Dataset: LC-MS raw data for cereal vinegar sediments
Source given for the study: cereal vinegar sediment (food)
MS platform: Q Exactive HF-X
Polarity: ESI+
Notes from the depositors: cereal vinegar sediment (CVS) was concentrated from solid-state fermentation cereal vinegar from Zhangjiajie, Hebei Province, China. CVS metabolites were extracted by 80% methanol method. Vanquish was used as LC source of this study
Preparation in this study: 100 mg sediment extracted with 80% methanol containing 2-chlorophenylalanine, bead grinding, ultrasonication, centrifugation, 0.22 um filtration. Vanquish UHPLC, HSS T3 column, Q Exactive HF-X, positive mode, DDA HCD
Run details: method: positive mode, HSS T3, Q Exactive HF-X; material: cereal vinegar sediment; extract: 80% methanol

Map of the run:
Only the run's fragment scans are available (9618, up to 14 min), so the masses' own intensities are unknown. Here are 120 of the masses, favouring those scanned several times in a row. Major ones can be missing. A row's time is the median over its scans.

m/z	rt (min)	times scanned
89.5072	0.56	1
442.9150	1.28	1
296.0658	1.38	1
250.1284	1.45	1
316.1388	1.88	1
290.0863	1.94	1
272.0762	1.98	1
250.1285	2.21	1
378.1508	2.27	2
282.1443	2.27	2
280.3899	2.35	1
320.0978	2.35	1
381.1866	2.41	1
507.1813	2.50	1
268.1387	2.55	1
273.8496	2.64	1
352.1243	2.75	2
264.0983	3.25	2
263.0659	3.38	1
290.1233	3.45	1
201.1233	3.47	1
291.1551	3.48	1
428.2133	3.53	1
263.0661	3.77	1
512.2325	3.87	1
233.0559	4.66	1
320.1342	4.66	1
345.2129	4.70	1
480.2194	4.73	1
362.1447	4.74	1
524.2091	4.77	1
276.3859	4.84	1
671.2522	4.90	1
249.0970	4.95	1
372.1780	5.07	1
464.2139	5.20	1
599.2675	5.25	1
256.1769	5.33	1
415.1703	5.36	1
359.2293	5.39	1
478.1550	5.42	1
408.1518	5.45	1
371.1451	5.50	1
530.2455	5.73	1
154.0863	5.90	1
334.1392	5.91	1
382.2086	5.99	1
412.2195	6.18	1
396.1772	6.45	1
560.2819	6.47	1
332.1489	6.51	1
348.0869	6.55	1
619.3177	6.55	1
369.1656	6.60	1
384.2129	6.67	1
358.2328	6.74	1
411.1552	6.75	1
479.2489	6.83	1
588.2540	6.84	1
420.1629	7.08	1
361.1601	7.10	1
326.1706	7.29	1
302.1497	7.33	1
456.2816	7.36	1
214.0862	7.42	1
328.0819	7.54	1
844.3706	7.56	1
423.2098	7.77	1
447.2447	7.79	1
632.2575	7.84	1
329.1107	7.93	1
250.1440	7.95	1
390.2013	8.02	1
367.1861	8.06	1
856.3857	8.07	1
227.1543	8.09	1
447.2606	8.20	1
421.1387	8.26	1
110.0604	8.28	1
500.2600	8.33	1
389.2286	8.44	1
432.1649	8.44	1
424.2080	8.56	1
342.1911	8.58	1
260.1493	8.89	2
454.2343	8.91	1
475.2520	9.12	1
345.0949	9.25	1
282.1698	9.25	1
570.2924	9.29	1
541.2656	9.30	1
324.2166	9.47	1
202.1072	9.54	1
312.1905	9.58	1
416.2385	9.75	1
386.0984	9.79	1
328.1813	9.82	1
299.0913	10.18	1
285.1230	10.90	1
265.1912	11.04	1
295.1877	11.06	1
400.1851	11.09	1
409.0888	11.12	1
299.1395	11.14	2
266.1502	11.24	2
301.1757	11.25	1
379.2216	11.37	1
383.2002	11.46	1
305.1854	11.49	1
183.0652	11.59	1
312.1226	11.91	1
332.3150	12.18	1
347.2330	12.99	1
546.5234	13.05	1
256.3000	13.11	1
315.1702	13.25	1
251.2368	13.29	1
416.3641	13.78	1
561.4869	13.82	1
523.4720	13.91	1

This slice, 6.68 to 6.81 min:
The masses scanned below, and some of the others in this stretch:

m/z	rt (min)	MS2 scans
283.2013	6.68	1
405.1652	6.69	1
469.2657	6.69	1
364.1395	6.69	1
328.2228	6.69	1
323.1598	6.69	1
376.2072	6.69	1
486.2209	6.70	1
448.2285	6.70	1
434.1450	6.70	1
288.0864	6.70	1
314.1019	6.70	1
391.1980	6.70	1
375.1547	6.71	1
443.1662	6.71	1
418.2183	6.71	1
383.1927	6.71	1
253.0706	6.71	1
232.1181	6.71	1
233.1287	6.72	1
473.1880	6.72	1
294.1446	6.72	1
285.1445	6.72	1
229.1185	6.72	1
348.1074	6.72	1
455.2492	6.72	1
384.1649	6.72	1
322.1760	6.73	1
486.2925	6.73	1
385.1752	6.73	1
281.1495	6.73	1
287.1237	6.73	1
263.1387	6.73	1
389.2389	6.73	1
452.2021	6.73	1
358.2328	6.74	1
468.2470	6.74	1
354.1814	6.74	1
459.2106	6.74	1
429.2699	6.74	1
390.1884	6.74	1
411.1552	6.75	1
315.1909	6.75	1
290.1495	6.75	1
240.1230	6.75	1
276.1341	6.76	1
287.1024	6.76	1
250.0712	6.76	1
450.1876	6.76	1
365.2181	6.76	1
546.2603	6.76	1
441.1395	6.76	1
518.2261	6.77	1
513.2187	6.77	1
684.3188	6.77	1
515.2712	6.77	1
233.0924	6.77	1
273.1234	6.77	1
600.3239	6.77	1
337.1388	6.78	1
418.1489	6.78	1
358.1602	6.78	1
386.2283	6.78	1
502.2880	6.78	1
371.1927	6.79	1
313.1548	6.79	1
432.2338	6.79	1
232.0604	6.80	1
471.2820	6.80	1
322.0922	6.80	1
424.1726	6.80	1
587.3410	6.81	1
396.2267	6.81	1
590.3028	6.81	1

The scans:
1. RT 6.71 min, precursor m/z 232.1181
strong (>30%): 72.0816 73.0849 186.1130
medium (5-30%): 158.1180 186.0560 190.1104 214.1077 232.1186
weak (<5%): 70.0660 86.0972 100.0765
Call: C10H18NO5+; most likely C10H17NO5 as [M+H]+. No structure assigned. Estimated probability 0.99. Class: Carboxylic acids and derivatives.
Assigned peaks:
70.0660 C4H8N+
72.0816 C4H10N+
86.0972 C5H12N+
100.0765 C5H10NO+
158.1180 C8H16NO2+ (C2H2O3 lost)
186.1130 C9H16NO3+ (CH2O2 lost)
214.1077 C10H16NO4+ (H2O lost)
232.1186 C10H18NO5+ precursor

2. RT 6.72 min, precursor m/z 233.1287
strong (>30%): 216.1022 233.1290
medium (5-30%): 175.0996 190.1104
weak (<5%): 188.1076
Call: Composition C13H17N2O2+; not identified further. Estimated probability 0.93.
Assigned peaks:
188.1076 C12H14NO+ (CH3NO lost)
216.1022 C13H14NO2+ (NH3 lost)
233.1290 C13H17N2O2+ precursor

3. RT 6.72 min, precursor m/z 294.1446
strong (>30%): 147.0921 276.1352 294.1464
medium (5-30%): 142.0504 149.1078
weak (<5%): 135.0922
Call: Composition C14H20N3O4+; not identified further. Estimated probability 0.98. Class: Carboxylic acids and derivatives.
Assigned peaks:
135.0922 C8H11N2+
142.0504 C6H8NO3+
147.0921 C9H11N2+
149.1078 C9H13N2+
276.1352 C14H18N3O3+ (H2O lost)
294.1464 C14H20N3O4+ precursor

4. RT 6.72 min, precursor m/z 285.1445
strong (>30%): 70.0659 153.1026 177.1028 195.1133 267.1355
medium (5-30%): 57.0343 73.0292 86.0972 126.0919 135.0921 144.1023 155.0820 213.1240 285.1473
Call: C13H21N2O5+; most likely C13H20N2O5 as [M+H]+. No structure assigned. Estimated probability 0.85.
Assigned peaks:
57.0343 C3H5O+
70.0659 C4H8N+
73.0292 C3H5O2+
86.0972 C5H12N+
126.0919 C7H12NO+
135.0921 C8H11N2+
144.1023 C7H14NO2+
153.1026 C8H13N2O+
155.0820 C7H11N2O2+
177.1028 C10H13N2O+
195.1133 C10H15N2O2+ (C3H6O3 lost)
213.1240 C10H17N2O3+ (C3H4O2 lost)
267.1355 C13H19N2O4+ (H2O lost)
285.1473 C13H21N2O5+ precursor

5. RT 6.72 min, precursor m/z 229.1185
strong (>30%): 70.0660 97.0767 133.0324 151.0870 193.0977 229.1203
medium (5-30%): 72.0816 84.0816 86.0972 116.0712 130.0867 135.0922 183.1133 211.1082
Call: Composition C10H17N2O4+; not identified further. Estimated probability 0.99.
Assigned peaks:
70.0660 C4H8N+
72.0816 C4H10N+
84.0816 C5H10N+
86.0972 C5H12N+
97.0767 C5H9N2+
116.0712 C5H10NO2+
130.0867 C6H12NO2+ (C4H5NO2 lost)
135.0922 C8H11N2+ (C2H6O4 lost)
151.0870 C8H11N2O+ (C2H6O3 lost)
183.1133 C9H15N2O2+ (CH2O2 lost)
193.0977 C10H13N2O2+ (2 H2O lost)
211.1082 C10H15N2O3+ (H2O lost)
229.1203 C10H17N2O4+ precursor

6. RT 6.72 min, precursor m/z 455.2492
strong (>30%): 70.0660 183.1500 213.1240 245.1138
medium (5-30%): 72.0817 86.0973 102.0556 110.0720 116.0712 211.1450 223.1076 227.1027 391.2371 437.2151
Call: C21H35N4O7+; most likely C21H34N4O7 as [M+H]+. No structure assigned. Estimated probability 1.00.
Assigned peaks:
70.0660 C4H8N+
72.0817 C4H10N+
86.0973 C5H12N+
102.0556 C4H8NO2+
110.0720 C5H8N3+
116.0712 C5H10NO2+
183.1500 C10H19N2O+
211.1450 C11H19N2O2+
213.1240 C10H17N2O3+
227.1027 C10H15N2O4+
245.1138 C10H17N2O5+
391.2371 C20H31N4O4+ (CH2O2 + H2O lost)

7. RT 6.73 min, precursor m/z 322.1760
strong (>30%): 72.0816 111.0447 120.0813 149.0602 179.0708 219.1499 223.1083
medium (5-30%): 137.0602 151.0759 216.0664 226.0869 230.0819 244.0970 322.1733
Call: C16H24N3O4+; most likely C16H23N3O4 as [M+H]+. No structure assigned. Estimated probability 0.97.
Assigned peaks:
72.0816 C4H10N+
111.0447 C6H7O2+
120.0813 C8H10N+
137.0602 C8H9O2+
149.0602 C9H9O2+
151.0759 C9H11O2+
179.0708 C10H11O3+
219.1499 C13H19N2O+
223.1083 C11H15N2O3+ (C5H9NO lost)
226.0869 C14H12NO2+
230.0819 C13H12NO3+
244.0970 C14H14NO3+

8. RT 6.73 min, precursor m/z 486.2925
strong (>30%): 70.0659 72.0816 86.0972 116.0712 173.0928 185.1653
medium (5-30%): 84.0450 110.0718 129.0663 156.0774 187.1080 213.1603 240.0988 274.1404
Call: C22H40N5O7+; most likely C22H39N5O7 as [M+H]+. No structure assigned. Estimated probability 0.99.
Assigned peaks:
70.0659 C4H8N+
72.0816 C4H10N+
84.0450 C4H6NO+
86.0972 C5H12N+
110.0718 C5H8N3+
116.0712 C5H10NO2+
129.0663 C5H9N2O2+
156.0774 C6H10N3O2+
173.0928 C7H13N2O3+
185.1653 C10H21N2O+
187.1080 C8H15N2O3+
213.1603 C11H21N2O2+
240.0988 C10H14N3O4+
274.1404 C11H20N3O5+

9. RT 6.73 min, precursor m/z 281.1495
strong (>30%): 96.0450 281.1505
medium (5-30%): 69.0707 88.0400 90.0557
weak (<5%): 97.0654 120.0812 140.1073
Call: Tentative composition C14H21N2O4+. May be an in-source fragment. Estimated probability 0.60.
Assigned peaks:
69.0707 C5H9+
88.0400 C3H6NO2+
90.0557 C3H8NO2+
96.0450 C5H6NO+
97.0654 C6H9O+
120.0812 C8H10N+
140.1073 C8H14NO+
281.1505 C14H21N2O4+ precursor

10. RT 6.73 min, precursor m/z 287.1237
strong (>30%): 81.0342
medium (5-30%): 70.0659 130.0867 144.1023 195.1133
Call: Composition C12H19N2O6+; not identified further. Estimated probability 0.97.
Assigned peaks:
70.0659 C4H8N+
81.0342 C5H5O+
130.0867 C6H12NO2+
144.1023 C7H14NO2+
195.1133 C10H15N2O2+ (C2H4O4 lost)

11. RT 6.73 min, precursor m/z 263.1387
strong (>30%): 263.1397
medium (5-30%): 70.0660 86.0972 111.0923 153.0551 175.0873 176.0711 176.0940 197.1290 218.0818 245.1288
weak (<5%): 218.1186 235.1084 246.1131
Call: Composition C14H19N2O3+; not identified further. May be an in-source fragment. Estimated probability 0.93.
Assigned peaks:
70.0660 C4H8N+
86.0972 C5H12N+
111.0923 C6H11N2+
153.0551 C8H9O3+
175.0873 C10H11N2O+ (C4H8O2 lost)
176.0711 C10H10NO2+ (C4H9NO lost)
197.1290 C10H17N2O2+ (C4H2O lost)
218.0818 C12H12NO3+ (C2H7N lost)
218.1186 C13H16NO2+ (CH3NO lost)
235.1084 C12H15N2O3+ (C2H4 lost)
245.1288 C14H17N2O2+ (H2O lost)
246.1131 C14H16NO3+ (NH3 lost)
263.1397 C14H19N2O3+ precursor

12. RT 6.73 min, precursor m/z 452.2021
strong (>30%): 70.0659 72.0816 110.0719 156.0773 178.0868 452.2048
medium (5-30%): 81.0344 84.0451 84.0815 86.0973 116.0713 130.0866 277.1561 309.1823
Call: Tentative composition C19H31N3NaO8+. Another ion of the same compound would help confirm this. Estimated probability 0.53.
Assigned peaks:
70.0659 C4H8N+
72.0816 C4H10N+
81.0344 C5H5O+
84.0451 C4H6NO+
84.0815 C5H10N+
86.0973 C5H12N+
110.0719 C5H8N3+
116.0713 C5H10NO2+
130.0866 C6H12NO2+
156.0773 C6H10N3O2+
178.0868 C10H12NO2+
277.1561 C15H21N2O3+
309.1823 C16H25N2O4+
452.2048 C19H31N3NaO8+ precursor

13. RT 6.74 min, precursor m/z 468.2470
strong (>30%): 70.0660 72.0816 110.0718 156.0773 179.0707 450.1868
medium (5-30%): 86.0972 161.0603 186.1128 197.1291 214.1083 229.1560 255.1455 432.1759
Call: Low-mass fragments fit 156.0773 C6H10N3O2+, 110.0718 C5H8N3+, 86.0972 C5H12N+, 72.0816 C4H10N+, 70.0660 C4H8N+. Possible markers: 110.0718 (histidine immonium), 86.0972 (leucine or isoleucine immonium), 70.0660 (proline immonium). No formula scored well. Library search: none.

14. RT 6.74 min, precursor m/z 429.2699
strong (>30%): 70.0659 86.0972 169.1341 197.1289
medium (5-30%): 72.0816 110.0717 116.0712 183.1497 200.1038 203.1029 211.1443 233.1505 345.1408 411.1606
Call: Composition C20H37N4O6+; not identified further. Estimated probability 0.99. Class: Polypeptides.
Assigned peaks:
70.0659 C4H8N+
72.0816 C4H10N+
86.0972 C5H12N+
110.0717 C5H8N3+
116.0712 C5H10NO2+
169.1341 C9H17N2O+
183.1497 C10H19N2O+
197.1289 C10H17N2O2+
200.1038 C8H14N3O3+
203.1029 C8H15N2O4+
211.1443 C11H19N2O2+
233.1505 C10H21N2O4+

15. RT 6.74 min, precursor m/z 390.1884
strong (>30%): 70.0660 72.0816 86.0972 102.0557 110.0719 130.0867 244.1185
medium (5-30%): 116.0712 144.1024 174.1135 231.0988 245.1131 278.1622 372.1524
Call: Low-mass fragments fit 174.1135 C8H16NO3+, 144.1024 C7H14NO2+, 130.0867 C6H12NO2+, 116.0712 C5H10NO2+, 110.0719 C5H8N3+, 102.0557 C4H8NO2+, 86.0972 C5H12N+, 72.0816 C4H10N+, 70.0660 C4H8N+. Possible markers: 110.0719 (histidine immonium), 86.0972 (leucine or isoleucine immonium), 70.0660 (proline immonium). No formula scored well. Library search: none.

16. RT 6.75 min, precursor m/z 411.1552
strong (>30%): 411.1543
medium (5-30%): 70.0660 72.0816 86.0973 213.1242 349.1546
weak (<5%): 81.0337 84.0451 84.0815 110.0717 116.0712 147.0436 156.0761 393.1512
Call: Low-mass fragments fit 116.0712 C5H10NO2+, 110.0717 C5H8N3+, 86.0973 C5H12N+, 84.0815 C5H10N+, 84.0451 C4H6NO+, 81.0337 C5H5O+, 72.0816 C4H10N+, 70.0660 C4H8N+. Possible markers: 110.0717 (histidine immonium), 86.0973 (leucine or isoleucine immonium), 70.0660 (proline immonium). No formula scored well. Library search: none.

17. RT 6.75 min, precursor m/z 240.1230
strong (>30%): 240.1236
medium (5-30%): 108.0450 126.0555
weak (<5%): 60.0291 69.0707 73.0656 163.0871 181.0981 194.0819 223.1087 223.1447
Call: Composition C12H18NO4+; not identified further. Estimated probability 1.00.
Assigned peaks:
69.0707 C5H9+
73.0656 C4H9O+
108.0450 C6H6NO+
126.0555 C6H8NO2+
194.0819 C10H12NO3+ (C2H6O lost)
240.1236 C12H18NO4+ precursor

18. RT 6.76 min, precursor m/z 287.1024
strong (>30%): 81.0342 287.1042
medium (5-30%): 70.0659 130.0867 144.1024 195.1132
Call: Tentative composition C15H15N2O4+. Estimated probability 0.80.
Assigned peaks:
70.0659 C4H8N+
81.0342 C5H5O+
287.1042 C15H15N2O4+ precursor

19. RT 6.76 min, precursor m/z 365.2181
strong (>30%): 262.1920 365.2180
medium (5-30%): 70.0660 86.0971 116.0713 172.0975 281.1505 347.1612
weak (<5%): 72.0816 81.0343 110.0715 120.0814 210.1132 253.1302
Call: Tentative composition C18H29N4O4+. Estimated probability 0.54.
Assigned peaks:
70.0660 C4H8N+
72.0816 C4H10N+
81.0343 C5H5O+
86.0971 C5H12N+
110.0715 C5H8N3+
116.0713 C5H10NO2+
120.0814 C8H10N+
172.0975 C8H14NO3+
210.1132 C11H16NO3+
253.1302 C11H17N4O3+
262.1920 C15H24N3O+
281.1505 C14H21N2O4+ (C4H8N2 lost)
365.2180 C18H29N4O4+ precursor

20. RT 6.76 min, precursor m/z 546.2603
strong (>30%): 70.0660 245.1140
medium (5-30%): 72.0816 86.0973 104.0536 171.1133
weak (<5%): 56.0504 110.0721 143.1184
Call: C23H40N5O8S+; most likely C23H39N5O8S as [M+H]+. No structure assigned. Estimated probability 1.00.
Assigned peaks:
56.0504 C3H6N+
70.0660 C4H8N+
72.0816 C4H10N+
86.0973 C5H12N+
104.0536 C4H10NS+
110.0721 C5H8N3+
143.1184 C7H15N2O+
171.1133 C8H15N2O2+
245.1140 C10H17N2O5+

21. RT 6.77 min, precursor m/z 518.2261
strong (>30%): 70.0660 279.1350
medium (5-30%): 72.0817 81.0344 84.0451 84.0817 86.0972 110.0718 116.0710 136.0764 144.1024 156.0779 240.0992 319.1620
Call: C24H32N5O8+; most likely C24H31N5O8 as [M+H]+. No structure assigned. Estimated probability 0.99.
Assigned peaks:
70.0660 C4H8N+
72.0817 C4H10N+
81.0344 C5H5O+
84.0451 C4H6NO+
84.0817 C5H10N+
86.0972 C5H12N+
110.0718 C5H8N3+
116.0710 C5H10NO2+
136.0764 C8H10NO+
144.1024 C7H14NO2+
156.0779 C6H10N3O2+
240.0992 C10H14N3O4+
279.1350 C14H19N2O4+
319.1620 C12H23N4O6+

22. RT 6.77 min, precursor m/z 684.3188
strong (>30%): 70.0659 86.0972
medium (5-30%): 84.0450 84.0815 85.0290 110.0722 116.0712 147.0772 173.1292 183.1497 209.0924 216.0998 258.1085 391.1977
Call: Low-mass fragments fit 173.1292 C8H17N2O2+, 147.0772 C5H11N2O3+, 116.0712 C5H10NO2+, 86.0972 C5H12N+, 85.0290 C4H5O2+, 84.0815 C5H10N+, 84.0450 C4H6NO+, 70.0659 C4H8N+. Possible markers: 86.0972 (leucine or isoleucine immonium), 84.0450 (glutamate or glutamine fragment), 70.0659 (proline immonium). No formula scored well. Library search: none.

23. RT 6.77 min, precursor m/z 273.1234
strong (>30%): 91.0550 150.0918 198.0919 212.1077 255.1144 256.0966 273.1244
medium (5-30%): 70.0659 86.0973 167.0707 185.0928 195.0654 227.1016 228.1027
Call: Tentative composition C15H17N2O3+. Estimated probability 0.88.
Assigned peaks:
70.0659 C4H8N+
86.0973 C5H12N+
91.0550 C7H7+
150.0918 C9H12NO+
167.0707 C9H11O3+
185.0928 C8H13N2O3+ (C7H4 lost)
198.0919 C13H12NO+ (C2H5NO2 lost)
212.1077 C14H14NO+ (CH3NO2 lost)
228.1027 C14H14NO2+ (CH3NO lost)
255.1144 C15H15N2O2+ (H2O lost)
273.1244 C15H17N2O3+ precursor

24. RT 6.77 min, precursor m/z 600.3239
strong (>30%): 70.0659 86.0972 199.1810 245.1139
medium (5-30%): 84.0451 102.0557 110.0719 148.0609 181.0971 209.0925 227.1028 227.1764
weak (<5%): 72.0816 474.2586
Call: C27H46N5O10+; most likely C27H45N5O10 as [M+H]+. No structure assigned. Estimated probability 1.00. Class: Polypeptides.
Assigned peaks:
70.0659 C4H8N+
72.0816 C4H10N+
84.0451 C4H6NO+
86.0972 C5H12N+
102.0557 C4H8NO2+
110.0719 C5H8N3+
148.0609 C5H10NO4+
181.0971 C9H13N2O2+
199.1810 C11H23N2O+
209.0925 C10H13N2O3+
227.1028 C10H15N2O4+
227.1764 C12H23N2O2+
245.1139 C10H17N2O5+
474.2586 C20H36N5O8+

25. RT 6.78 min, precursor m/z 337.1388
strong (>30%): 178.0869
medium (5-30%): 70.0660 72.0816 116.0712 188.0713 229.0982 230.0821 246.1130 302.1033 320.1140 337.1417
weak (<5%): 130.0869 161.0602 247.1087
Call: Tentative composition C16H21N2O6+. Estimated probability 0.76.
Assigned peaks:
70.0660 C4H8N+
72.0816 C4H10N+
116.0712 C5H10NO2+
130.0869 C6H12NO2+
161.0602 C10H9O2+
178.0869 C10H12NO2+
188.0713 C11H10NO2+
229.0982 C13H13N2O2+
230.0821 C13H12NO3+
246.1130 C14H16NO3+ (C2H5NO3 lost)
247.1087 C13H15N2O3+ (C3H6O3 lost)
302.1033 C16H16NO5+ (H2O + NH3 lost)
320.1140 C16H18NO6+ (NH3 lost)
337.1417 C16H21N2O6+ precursor

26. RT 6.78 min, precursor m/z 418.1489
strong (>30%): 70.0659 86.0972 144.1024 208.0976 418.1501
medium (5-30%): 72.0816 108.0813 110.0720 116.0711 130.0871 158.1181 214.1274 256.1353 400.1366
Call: Low-mass fragments fit 158.1181 C8H16NO2+, 144.1024 C7H14NO2+, 130.0871 C6H12NO2+, 116.0711 C5H10NO2+, 110.0720 C5H8N3+, 108.0813 C7H10N+, 86.0972 C5H12N+, 72.0816 C4H10N+, 70.0659 C4H8N+. Possible markers: 110.0720 (histidine immonium), 86.0972 (leucine or isoleucine immonium), 70.0659 (proline immonium). Tentative formulas, best first: C15H25N5O7P+, score 0.19. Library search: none.

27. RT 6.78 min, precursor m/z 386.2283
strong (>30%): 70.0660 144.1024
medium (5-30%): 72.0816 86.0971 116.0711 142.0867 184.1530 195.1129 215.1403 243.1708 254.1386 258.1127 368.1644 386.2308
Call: C18H32N3O6+; most likely C18H31N3O6 as [M+H]+. No structure assigned. Estimated probability 0.98.
Assigned peaks:
70.0660 C4H8N+
72.0816 C4H10N+
86.0971 C5H12N+
116.0711 C5H10NO2+
142.0867 C7H12NO2+
144.1024 C7H14NO2+
195.1129 C10H15N2O2+
215.1403 C10H19N2O3+
243.1708 C12H23N2O3+
258.1127 C15H16NO3+
386.2308 C18H32N3O6+ precursor

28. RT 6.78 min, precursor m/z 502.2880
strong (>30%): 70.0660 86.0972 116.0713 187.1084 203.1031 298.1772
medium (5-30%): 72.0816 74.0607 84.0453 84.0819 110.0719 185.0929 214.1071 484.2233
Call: C22H40N5O8+; most likely C22H39N5O8 as [M+H]+. No structure assigned. Estimated probability 0.94.
Assigned peaks:
70.0660 C4H8N+
72.0816 C4H10N+
74.0607 C3H8NO+
84.0453 C4H6NO+
84.0819 C5H10N+
86.0972 C5H12N+
110.0719 C5H8N3+
116.0713 C5H10NO2+
185.0929 C8H13N2O3+
187.1084 C8H15N2O3+
203.1031 C8H15N2O4+
214.1071 C8H14N4O3+•
298.1772 C14H24N3O4+

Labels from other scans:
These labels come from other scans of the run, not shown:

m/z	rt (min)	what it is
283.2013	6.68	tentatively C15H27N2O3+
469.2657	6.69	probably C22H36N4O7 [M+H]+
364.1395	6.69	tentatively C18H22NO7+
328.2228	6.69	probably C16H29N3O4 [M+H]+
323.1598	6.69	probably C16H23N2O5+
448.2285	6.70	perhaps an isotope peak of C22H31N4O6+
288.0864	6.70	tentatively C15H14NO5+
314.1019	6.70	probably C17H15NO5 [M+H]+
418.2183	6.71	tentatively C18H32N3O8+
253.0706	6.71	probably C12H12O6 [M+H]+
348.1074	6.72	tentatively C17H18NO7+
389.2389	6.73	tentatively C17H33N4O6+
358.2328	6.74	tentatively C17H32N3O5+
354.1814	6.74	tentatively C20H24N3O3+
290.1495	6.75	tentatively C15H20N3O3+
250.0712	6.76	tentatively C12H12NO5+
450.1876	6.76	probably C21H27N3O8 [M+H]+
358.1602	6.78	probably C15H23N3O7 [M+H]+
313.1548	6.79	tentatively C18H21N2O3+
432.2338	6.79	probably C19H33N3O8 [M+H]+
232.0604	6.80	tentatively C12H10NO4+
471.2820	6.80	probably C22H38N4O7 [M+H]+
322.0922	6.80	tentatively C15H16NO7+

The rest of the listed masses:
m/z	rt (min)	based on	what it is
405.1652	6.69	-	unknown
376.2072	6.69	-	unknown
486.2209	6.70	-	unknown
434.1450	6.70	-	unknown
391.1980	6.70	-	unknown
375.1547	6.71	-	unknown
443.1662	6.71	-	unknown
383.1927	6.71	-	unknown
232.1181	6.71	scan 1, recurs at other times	probably C10H17NO5 [M+H]+ (perhaps background, or a peak's tail)
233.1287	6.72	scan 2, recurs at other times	C13H17N2O2+ (perhaps background, or a peak's tail)
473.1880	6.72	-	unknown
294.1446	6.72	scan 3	C14H20N3O4+
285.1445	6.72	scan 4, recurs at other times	probably C13H20N2O5 [M+H]+ (perhaps background, or a peak's tail)
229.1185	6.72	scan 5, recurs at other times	C10H17N2O4+ (perhaps background, or a peak's tail)
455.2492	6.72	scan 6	probably C21H34N4O7 [M+H]+
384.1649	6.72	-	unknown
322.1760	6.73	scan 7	probably C16H23N3O4 [M+H]+
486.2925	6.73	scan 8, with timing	probably [M+NH4]+ of the molecule that gives 469.2657 (C22H36N4O7)
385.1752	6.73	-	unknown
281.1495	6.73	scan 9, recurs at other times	tentatively C14H21N2O4+ (perhaps background, or a peak's tail)
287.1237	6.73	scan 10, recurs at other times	C12H19N2O6+ (perhaps background, or a peak's tail)
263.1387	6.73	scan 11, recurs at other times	C14H19N2O3+ (perhaps background, or a peak's tail)
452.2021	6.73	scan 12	tentatively C19H31N3NaO8+
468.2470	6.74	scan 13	unknown
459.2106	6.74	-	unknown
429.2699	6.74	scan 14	C20H37N4O6+
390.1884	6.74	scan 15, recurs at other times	unknown (perhaps background, or a peak's tail)
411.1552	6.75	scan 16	unknown
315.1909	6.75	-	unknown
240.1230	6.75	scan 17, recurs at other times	C12H18NO4+ (perhaps background, or a peak's tail)
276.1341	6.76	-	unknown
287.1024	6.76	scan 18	tentatively C15H15N2O4+
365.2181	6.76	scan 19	tentatively C18H29N4O4+
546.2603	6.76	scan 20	probably C23H39N5O8S [M+H]+
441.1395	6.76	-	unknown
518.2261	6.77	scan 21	probably C24H31N5O8 [M+H]+
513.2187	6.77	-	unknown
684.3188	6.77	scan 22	unknown
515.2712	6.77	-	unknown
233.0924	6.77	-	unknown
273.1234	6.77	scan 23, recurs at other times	tentatively C15H17N2O3+ (perhaps background, or a peak's tail)
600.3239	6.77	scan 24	probably C27H45N5O10 [M+H]+
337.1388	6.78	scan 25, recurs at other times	tentatively C16H21N2O6+ (perhaps background, or a peak's tail)
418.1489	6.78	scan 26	unknown
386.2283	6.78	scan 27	probably C18H31N3O6 [M+H]+
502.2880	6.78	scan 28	probably C22H39N5O8 [M+H]+
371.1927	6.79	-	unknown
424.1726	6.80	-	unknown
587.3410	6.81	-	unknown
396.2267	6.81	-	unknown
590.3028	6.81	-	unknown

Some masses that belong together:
- At 6.69 min, 2 masses probably come from one molecule, C22H36N4O7: 469.2657 [M+H]+ and 486.2925 [M+NH4]+.